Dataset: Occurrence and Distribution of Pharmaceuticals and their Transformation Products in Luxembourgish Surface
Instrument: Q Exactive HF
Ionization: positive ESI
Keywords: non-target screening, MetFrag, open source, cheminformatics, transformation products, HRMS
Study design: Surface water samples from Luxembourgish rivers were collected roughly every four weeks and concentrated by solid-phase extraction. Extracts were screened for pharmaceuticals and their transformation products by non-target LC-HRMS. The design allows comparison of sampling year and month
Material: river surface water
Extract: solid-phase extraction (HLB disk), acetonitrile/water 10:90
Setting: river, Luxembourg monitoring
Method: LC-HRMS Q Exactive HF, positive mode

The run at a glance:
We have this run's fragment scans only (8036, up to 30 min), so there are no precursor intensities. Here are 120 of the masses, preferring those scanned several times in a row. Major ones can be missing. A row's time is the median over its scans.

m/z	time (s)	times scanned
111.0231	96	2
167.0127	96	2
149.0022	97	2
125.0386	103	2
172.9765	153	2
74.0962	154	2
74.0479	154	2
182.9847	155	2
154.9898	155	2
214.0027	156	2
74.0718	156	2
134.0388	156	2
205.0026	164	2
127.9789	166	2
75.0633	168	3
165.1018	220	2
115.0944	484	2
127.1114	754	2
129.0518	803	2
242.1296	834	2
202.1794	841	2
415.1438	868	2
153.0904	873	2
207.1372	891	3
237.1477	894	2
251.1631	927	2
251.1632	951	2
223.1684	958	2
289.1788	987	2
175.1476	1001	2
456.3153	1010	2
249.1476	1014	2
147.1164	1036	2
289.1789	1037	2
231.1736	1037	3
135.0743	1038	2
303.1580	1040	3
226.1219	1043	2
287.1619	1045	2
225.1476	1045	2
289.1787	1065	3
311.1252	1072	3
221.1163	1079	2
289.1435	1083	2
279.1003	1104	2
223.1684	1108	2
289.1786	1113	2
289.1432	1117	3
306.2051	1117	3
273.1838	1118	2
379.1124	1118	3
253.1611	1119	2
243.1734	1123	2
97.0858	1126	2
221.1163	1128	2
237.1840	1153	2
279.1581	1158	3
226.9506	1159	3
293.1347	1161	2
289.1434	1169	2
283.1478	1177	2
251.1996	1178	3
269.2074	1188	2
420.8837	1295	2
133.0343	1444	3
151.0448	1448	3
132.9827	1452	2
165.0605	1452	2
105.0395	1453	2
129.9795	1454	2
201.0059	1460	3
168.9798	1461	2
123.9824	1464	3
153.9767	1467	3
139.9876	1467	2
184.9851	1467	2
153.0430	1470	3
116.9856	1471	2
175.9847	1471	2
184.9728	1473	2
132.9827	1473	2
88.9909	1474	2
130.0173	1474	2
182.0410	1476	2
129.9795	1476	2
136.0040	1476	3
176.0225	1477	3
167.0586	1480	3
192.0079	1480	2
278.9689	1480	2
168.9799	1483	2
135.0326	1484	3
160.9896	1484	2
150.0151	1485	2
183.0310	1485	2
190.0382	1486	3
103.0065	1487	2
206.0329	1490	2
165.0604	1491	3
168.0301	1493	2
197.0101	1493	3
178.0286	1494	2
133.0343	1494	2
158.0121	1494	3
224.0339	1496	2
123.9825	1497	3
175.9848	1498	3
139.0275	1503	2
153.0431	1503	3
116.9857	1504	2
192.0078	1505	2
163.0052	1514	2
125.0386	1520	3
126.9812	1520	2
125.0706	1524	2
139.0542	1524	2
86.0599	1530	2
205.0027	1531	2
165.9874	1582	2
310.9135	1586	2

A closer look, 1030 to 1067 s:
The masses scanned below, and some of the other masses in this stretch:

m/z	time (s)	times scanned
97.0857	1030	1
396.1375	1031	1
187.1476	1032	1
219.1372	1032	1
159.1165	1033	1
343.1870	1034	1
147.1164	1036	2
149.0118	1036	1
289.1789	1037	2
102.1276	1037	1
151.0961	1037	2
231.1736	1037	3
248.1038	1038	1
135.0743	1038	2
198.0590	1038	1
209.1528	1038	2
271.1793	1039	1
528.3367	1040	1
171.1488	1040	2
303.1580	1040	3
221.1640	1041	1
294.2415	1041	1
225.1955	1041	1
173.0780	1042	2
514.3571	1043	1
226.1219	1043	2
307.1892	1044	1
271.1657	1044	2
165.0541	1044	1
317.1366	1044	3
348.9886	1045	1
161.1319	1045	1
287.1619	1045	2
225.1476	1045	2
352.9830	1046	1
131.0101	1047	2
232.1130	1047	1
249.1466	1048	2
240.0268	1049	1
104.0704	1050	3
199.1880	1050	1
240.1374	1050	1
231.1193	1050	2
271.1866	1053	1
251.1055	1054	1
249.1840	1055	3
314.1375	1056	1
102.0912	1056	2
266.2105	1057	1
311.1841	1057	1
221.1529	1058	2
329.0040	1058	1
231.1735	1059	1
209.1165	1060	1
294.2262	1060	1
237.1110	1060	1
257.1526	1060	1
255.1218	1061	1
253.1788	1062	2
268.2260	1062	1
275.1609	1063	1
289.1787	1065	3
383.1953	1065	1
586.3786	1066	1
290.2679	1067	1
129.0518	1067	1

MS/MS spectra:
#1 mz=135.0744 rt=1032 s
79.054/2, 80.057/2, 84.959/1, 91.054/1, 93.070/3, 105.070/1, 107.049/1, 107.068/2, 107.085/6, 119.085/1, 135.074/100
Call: No annotation.

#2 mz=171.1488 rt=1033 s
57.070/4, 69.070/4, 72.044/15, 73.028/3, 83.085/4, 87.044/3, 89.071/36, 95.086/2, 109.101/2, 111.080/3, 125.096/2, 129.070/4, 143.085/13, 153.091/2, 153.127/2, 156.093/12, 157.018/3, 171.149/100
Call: [M+H]+ of C9H18N2O; a weak lead is 3-Cyclohexyl-1,1-dimethylurea, CN(C)C(=O)NC1CCCCC1 or something close to it. Estimated probability 0.51.
Possible structures for C9H18N2O [M+H]+ (probability): 3-Cyclohexyl-1,1-dimethylurea, CN(C)C(=O)NC1CCCCC1: 32%; not listed: 68%
Fragment ions: 57.070: C4H9+; 69.070: C5H9+; 72.044: C3H6NO+; 83.085: C6H11+; 89.071: C3H9N2O+; 95.086: C7H11+; 109.101: C8H13+; 111.080: C7H11O+; 125.096: C8H13O+; 171.149: precursor

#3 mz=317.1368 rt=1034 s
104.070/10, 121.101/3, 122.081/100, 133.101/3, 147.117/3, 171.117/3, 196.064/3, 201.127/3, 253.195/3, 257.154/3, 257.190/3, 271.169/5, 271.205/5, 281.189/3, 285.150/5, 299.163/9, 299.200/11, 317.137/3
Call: Small ions: 122.081 C4H12NO3+, 104.070 C4H10NO2+.

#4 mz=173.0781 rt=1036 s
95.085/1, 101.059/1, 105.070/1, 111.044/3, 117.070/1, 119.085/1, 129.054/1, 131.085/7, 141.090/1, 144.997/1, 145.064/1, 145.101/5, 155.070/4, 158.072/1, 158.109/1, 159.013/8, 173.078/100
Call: Ion formula probably C6H14NaO4+. Another ion of the same compound would help confirm this.

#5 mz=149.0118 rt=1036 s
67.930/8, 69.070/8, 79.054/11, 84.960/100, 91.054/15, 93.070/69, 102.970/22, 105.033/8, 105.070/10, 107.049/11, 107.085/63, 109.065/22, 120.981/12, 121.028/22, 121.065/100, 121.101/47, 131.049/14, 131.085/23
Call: Losses from the precursor: C2H4 to 120.981, C2H6O to 102.970.

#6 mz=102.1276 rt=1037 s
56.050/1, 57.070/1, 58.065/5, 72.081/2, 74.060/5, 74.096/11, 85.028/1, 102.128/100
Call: [M+H]+ of C6H15N; best candidate, uncertain: Triethylamine, CCN(CC)CC. Estimated probability 0.55. Likely class: Organonitrogen compounds.
Possible structures for C6H15N [M+H]+ (probability): Triethylamine, CCN(CC)CC: 55%; not listed: 45%
Fragment ions: 57.070: C4H9+; 58.065: C3H8N+; 72.081: C4H10N+; 74.096: C4H12N+; 102.128: precursor

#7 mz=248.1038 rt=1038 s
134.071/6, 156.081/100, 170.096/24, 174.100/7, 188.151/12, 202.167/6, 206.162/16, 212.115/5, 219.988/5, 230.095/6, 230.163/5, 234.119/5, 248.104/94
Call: C15H15NNaO+; most likely C15H15NO as [M+Na]+. No structure assigned. Another ion of the same compound would help confirm this. Estimated probability 0.92.
Fragment ions: 156.081: C11H10N+; 170.096: C12H12N+; 248.104: precursor

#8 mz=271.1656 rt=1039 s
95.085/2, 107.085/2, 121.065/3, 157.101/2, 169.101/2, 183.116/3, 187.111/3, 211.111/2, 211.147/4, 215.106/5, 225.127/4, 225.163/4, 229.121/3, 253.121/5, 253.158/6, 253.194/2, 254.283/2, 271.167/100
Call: Small ions: 121.065 C8H9O+, 107.085 C8H11+, 95.085 C7H11+.

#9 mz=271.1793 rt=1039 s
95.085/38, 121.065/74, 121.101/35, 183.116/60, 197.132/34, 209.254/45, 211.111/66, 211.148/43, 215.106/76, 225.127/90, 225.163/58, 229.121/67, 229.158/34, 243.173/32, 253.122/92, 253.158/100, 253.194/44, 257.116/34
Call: Small ions: 121.101 C9H13+, 121.065 C8H9O+, 95.085 C7H11+.

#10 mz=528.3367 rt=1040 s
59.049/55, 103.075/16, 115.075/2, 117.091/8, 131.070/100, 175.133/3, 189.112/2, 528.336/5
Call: C24H50NO11+; most likely C24H46O11 as [M+NH4]+. No structure assigned. Estimated probability 0.88.
Fragment ions: 59.049: C3H7O+; 103.075: C5H11O2+; 117.091: C6H13O2+; 131.070: C6H11O3+; 528.336: precursor

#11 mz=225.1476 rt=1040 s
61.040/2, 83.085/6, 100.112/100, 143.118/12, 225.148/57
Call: Ion formula probably C13H21O3+. This scan alone may not settle the call.

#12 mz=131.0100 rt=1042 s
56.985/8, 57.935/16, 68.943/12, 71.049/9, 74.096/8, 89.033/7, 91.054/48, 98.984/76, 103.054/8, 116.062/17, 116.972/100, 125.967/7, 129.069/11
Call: Reads as inorganic or metal-containing ion. This scan alone may not settle the call. Estimated probability 0.78.

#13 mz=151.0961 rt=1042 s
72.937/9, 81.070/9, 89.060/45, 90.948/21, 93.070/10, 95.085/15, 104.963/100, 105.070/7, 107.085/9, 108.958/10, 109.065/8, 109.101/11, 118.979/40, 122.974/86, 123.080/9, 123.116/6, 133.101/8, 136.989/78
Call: C6H15O4+; most likely C6H14O4 as [M+H]+. No structure assigned. Much of the strong signal is not assigned to this ion.

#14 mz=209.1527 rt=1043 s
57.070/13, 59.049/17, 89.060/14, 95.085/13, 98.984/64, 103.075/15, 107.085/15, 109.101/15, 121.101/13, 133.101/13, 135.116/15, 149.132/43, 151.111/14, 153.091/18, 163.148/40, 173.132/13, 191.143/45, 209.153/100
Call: Ion formula C13H21O2+; adduct and structure open. Estimated probability 1.00.
Fragment ions: 57.070: C4H9+; 59.049: C3H7O+; 95.085: C7H11+; 103.075: C5H11O2+; 107.085: C8H11+; 109.101: C8H13+; 121.101: C9H13+; 133.101: C10H13+; 135.116: C10H15+; 149.132: C11H17+; 151.111: C10H15O+; 153.091: C9H13O2+; 163.148: C12H19+; 173.132: C13H17+; 191.143: C13H19O+; 209.153: precursor

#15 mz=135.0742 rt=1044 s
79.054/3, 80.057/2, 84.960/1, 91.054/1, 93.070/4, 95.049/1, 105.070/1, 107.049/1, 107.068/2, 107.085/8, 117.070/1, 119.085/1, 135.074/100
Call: No annotation.

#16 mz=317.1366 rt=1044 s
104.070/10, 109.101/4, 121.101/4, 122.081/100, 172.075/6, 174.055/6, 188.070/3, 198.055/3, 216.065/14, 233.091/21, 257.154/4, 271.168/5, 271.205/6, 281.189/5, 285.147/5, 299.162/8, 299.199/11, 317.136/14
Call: Ion formula probably C16H22NaO5+. This spectrum alone may not be enough to confirm it. Much of the strong signal is not assigned to this ion.

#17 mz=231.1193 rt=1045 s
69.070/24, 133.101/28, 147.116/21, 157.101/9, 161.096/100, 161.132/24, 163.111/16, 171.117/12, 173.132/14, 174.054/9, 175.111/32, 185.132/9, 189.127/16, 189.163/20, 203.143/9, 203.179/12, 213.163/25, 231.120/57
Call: Small ions: 173.132 C13H17+, 171.117 C13H15+, 157.101 C12H13+, 147.116 C11H15+, 133.101 C10H13+, 69.070 C5H9+.

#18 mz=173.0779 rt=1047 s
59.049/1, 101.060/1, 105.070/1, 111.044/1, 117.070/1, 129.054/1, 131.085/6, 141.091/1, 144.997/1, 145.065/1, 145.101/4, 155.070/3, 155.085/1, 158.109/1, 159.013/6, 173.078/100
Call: Ion formula probably C6H14NaO4+. Another ion of the same compound would help confirm this.

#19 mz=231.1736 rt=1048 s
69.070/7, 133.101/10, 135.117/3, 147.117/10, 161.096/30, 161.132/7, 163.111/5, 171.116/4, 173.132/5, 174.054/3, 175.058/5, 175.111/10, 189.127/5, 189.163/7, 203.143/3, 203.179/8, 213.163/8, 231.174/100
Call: Ion formula C16H23O+; adduct and structure open. Estimated probability 1.00.
Fragment ions: 69.070: C5H9+; 133.101: C10H13+; 135.117: C10H15+; 147.117: C11H15+; 161.096: C11H13O+; 161.132: C12H17+; 163.111: C11H15O+; 171.116: C13H15+; 173.132: C13H17+; 175.111: C12H15O+; 189.127: C13H17O+; 189.163: C14H21+; 203.143: C14H19O+; 203.179: C15H23+; 213.163: C16H21+; 231.174: precursor

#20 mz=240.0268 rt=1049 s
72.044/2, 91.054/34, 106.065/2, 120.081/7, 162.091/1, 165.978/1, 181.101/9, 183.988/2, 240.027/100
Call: Small ions: 72.044 C3H6NO+.

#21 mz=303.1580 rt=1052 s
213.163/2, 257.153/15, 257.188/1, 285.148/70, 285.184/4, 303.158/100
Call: C18H23O4+; most likely C18H22O4 as [M+H]+. No structure assigned. Estimated probability 0.75.
Possible structures for C18H22O4 [M+H]+ (probability): CC1(C)CCCC2(C)c3cc(O)c(C(=O)O)cc3C(=O)CC12 (in silico): 5%; Compound3 from S.guyanensis, CC1(C)C(=O)CCC2(C)c3cc(O)c(C(=O)O)cc3CCC12: 5%; CC1=C2C=C3CCC4C(C)(C)OC(=O)C4(C)C3CC2OC1=O: 4%; CC1=CC2c3c(cc(C)c(C(=O)O)c3O)OC(C)(C)C2CC1: 3%; not listed: 83%
Fragment ions: 257.153: C17H21O2+; 285.148: C18H21O3+; 303.158: precursor

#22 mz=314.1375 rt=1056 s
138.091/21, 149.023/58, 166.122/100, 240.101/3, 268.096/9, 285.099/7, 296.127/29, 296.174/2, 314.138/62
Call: Level 2: 2-[4-(Diethylamino)-2-hydroxybenzoyl]benzoic acid | C18H19NO4 | [M+H]+ | CCN(CC)c1ccc(C(=O)c2ccccc2C(=O)O)c(O)c1.
Fragment ions: 138.091: C8H12NO+; 149.023: C8H5O3+ (*C(=O)c1ccccc1C(=O)O); 166.122: C10H16NO+ (*c1ccc(N(CC)CC)cc1O); 240.101: C15H14NO2+; 268.096: C16H14NO3+; 296.127: C18H18NO3+; 314.138: precursor

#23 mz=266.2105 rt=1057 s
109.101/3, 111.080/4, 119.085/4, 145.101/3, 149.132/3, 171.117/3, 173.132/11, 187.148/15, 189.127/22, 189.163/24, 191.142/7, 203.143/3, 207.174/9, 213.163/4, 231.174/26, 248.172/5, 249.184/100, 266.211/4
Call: Ion formula C16H28NO2+; adduct and structure open. Estimated probability 0.97.
Fragment ions: 111.080: C7H11O+; 173.132: C13H17+; 187.148: C14H19+; 189.127: C13H17O+; 189.163: C14H21+; 191.142: C13H19O+; 207.174: C14H23O+; 213.163: C16H21+; 231.174: C16H23O+; 249.184: C16H25O2+; 266.211: precursor

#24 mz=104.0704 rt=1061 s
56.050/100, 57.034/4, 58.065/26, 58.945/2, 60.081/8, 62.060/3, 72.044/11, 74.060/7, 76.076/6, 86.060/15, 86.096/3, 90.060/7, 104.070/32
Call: Ion formula C4H10NO2+; adduct and structure open. Estimated probability 1.00.
Fragment ions: 56.050: C3H6N+; 58.065: C3H8N+; 60.081: C3H10N+; 72.044: C3H6NO+; 74.060: C3H8NO+; 76.076: C3H10NO+; 86.060: C4H8NO+; 104.070: precursor

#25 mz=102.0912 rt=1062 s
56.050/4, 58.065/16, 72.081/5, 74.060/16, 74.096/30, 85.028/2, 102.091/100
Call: Ion formula C5H12NO+; adduct and structure open. Estimated probability 1.00.
Fragment ions: 56.050: C3H6N+; 58.065: C3H8N+; 72.081: C4H10N+; 74.060: C3H8NO+; 74.096: C4H12N+; 102.091: precursor

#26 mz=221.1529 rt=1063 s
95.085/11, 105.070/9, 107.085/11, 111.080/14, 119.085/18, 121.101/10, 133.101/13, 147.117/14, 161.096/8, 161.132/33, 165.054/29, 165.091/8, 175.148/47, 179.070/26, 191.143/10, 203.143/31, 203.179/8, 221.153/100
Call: Ion formula C14H21O2+; adduct and structure open. Estimated probability 1.00.
Fragment ions: 95.085: C7H11+; 105.070: C8H9+; 107.085: C8H11+; 111.080: C7H11O+; 119.085: C9H11+; 121.101: C9H13+; 133.101: C10H13+; 147.117: C11H15+; 161.096: C11H13O+; 161.132: C12H17+; 165.091: C10H13O2+; 175.148: C13H19+; 191.143: C13H19O+; 203.143: C14H19O+; 221.153: precursor

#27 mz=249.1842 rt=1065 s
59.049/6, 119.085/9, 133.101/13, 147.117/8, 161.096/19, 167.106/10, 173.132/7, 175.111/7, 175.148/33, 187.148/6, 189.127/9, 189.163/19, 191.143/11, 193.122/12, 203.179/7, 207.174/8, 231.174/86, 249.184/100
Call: C16H25O2+; most likely C16H24O2 as [M+H]+. No structure assigned. Estimated probability 0.79.
Fragment ions: 59.049: C3H7O+; 119.085: C9H11+; 133.101: C10H13+; 147.117: C11H15+; 161.096: C11H13O+; 167.106: C10H15O2+; 173.132: C13H17+; 175.111: C12H15O+; 175.148: C13H19+; 187.148: C14H19+; 189.127: C13H17O+; 189.163: C14H21+; 191.143: C13H19O+; 193.122: C12H17O2+; 203.179: C15H23+; 207.174: C14H23O+; 231.174: C16H23O+; 249.184: precursor

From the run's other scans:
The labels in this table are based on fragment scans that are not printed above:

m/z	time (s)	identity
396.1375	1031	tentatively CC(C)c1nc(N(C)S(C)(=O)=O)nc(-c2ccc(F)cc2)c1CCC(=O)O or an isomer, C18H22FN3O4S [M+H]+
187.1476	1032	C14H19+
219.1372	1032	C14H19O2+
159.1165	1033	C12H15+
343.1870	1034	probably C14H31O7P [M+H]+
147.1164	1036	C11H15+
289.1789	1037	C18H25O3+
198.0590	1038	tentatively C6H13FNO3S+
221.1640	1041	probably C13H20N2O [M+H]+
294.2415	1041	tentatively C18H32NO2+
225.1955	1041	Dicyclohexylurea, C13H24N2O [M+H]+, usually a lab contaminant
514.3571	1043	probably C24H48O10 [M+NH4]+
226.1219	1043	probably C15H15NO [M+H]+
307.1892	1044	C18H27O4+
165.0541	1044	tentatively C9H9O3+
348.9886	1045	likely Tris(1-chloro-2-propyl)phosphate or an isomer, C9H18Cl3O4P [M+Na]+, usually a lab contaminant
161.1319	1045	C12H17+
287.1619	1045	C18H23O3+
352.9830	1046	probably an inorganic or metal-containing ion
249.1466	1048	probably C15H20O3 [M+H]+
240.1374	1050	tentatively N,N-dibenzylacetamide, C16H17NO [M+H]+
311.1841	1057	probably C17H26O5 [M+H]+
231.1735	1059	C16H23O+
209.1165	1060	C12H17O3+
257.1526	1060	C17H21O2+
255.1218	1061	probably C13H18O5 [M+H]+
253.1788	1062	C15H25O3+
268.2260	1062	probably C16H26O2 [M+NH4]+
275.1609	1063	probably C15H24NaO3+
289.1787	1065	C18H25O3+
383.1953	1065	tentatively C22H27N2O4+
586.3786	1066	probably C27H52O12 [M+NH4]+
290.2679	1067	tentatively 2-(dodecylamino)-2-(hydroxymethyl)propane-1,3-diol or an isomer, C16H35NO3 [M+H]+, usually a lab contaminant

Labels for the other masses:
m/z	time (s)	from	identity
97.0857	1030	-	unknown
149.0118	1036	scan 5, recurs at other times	unknown (perhaps background, or a peak's tail)
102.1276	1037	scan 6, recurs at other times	tentatively Triethylamine, C6H15N [M+H]+, usually a lab contaminant (perhaps background, or a peak's tail)
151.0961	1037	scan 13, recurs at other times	probably C6H14O4 [M+H]+ (the spectrum may be mixed) (perhaps background, or a peak's tail)
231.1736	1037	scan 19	C16H23O+
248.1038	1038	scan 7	probably C15H15NO [M+Na]+
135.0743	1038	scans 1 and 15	unknown
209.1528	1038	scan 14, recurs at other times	C13H21O2+ (perhaps background, or a peak's tail)
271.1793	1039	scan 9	unknown
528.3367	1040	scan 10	probably C24H46O11 [M+NH4]+
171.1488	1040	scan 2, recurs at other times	tentatively 3-Cyclohexyl-1,1-dimethylurea or an isomer, C9H18N2O [M+H]+ (perhaps background, or a peak's tail)
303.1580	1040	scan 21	probably C18H22O4 [M+H]+
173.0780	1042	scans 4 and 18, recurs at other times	tentatively C6H14NaO4+ (perhaps background, or a peak's tail)
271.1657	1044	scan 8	unknown
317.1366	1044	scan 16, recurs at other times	tentatively C16H22NaO5+ (the spectrum may be mixed) (perhaps background, or a peak's tail)
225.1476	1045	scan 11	tentatively C13H21O3+
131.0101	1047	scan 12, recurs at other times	probably an inorganic or metal-containing ion (perhaps background, or a peak's tail)
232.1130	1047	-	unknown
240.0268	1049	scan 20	unknown
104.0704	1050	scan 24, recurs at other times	C4H10NO2+ (perhaps background, or a peak's tail)
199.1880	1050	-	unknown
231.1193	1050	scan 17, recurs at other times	unknown (perhaps background, or a peak's tail)
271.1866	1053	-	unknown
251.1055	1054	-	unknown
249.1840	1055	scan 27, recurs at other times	probably C16H24O2 [M+H]+ (perhaps background, or a peak's tail)
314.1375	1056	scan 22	putatively 2-[4-(Diethylamino)-2-hydroxybenzoyl]benzoic acid, C18H19NO4 [M+H]+, usually a lab contaminant
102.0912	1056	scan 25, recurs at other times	C5H12NO+ (perhaps background, or a peak's tail)
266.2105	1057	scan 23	C16H28NO2+
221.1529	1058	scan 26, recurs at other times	C14H21O2+ (perhaps background, or a peak's tail)
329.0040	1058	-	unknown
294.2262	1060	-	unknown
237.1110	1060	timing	probably [M+H-H2O]+ of the molecule that gives 255.1218 (C13H18O5)
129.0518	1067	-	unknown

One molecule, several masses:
- At 1061 s, 2 masses probably come from one molecule, C13H18O5: 255.1218 [M+H]+ and 237.1110 [M+H-H2O]+.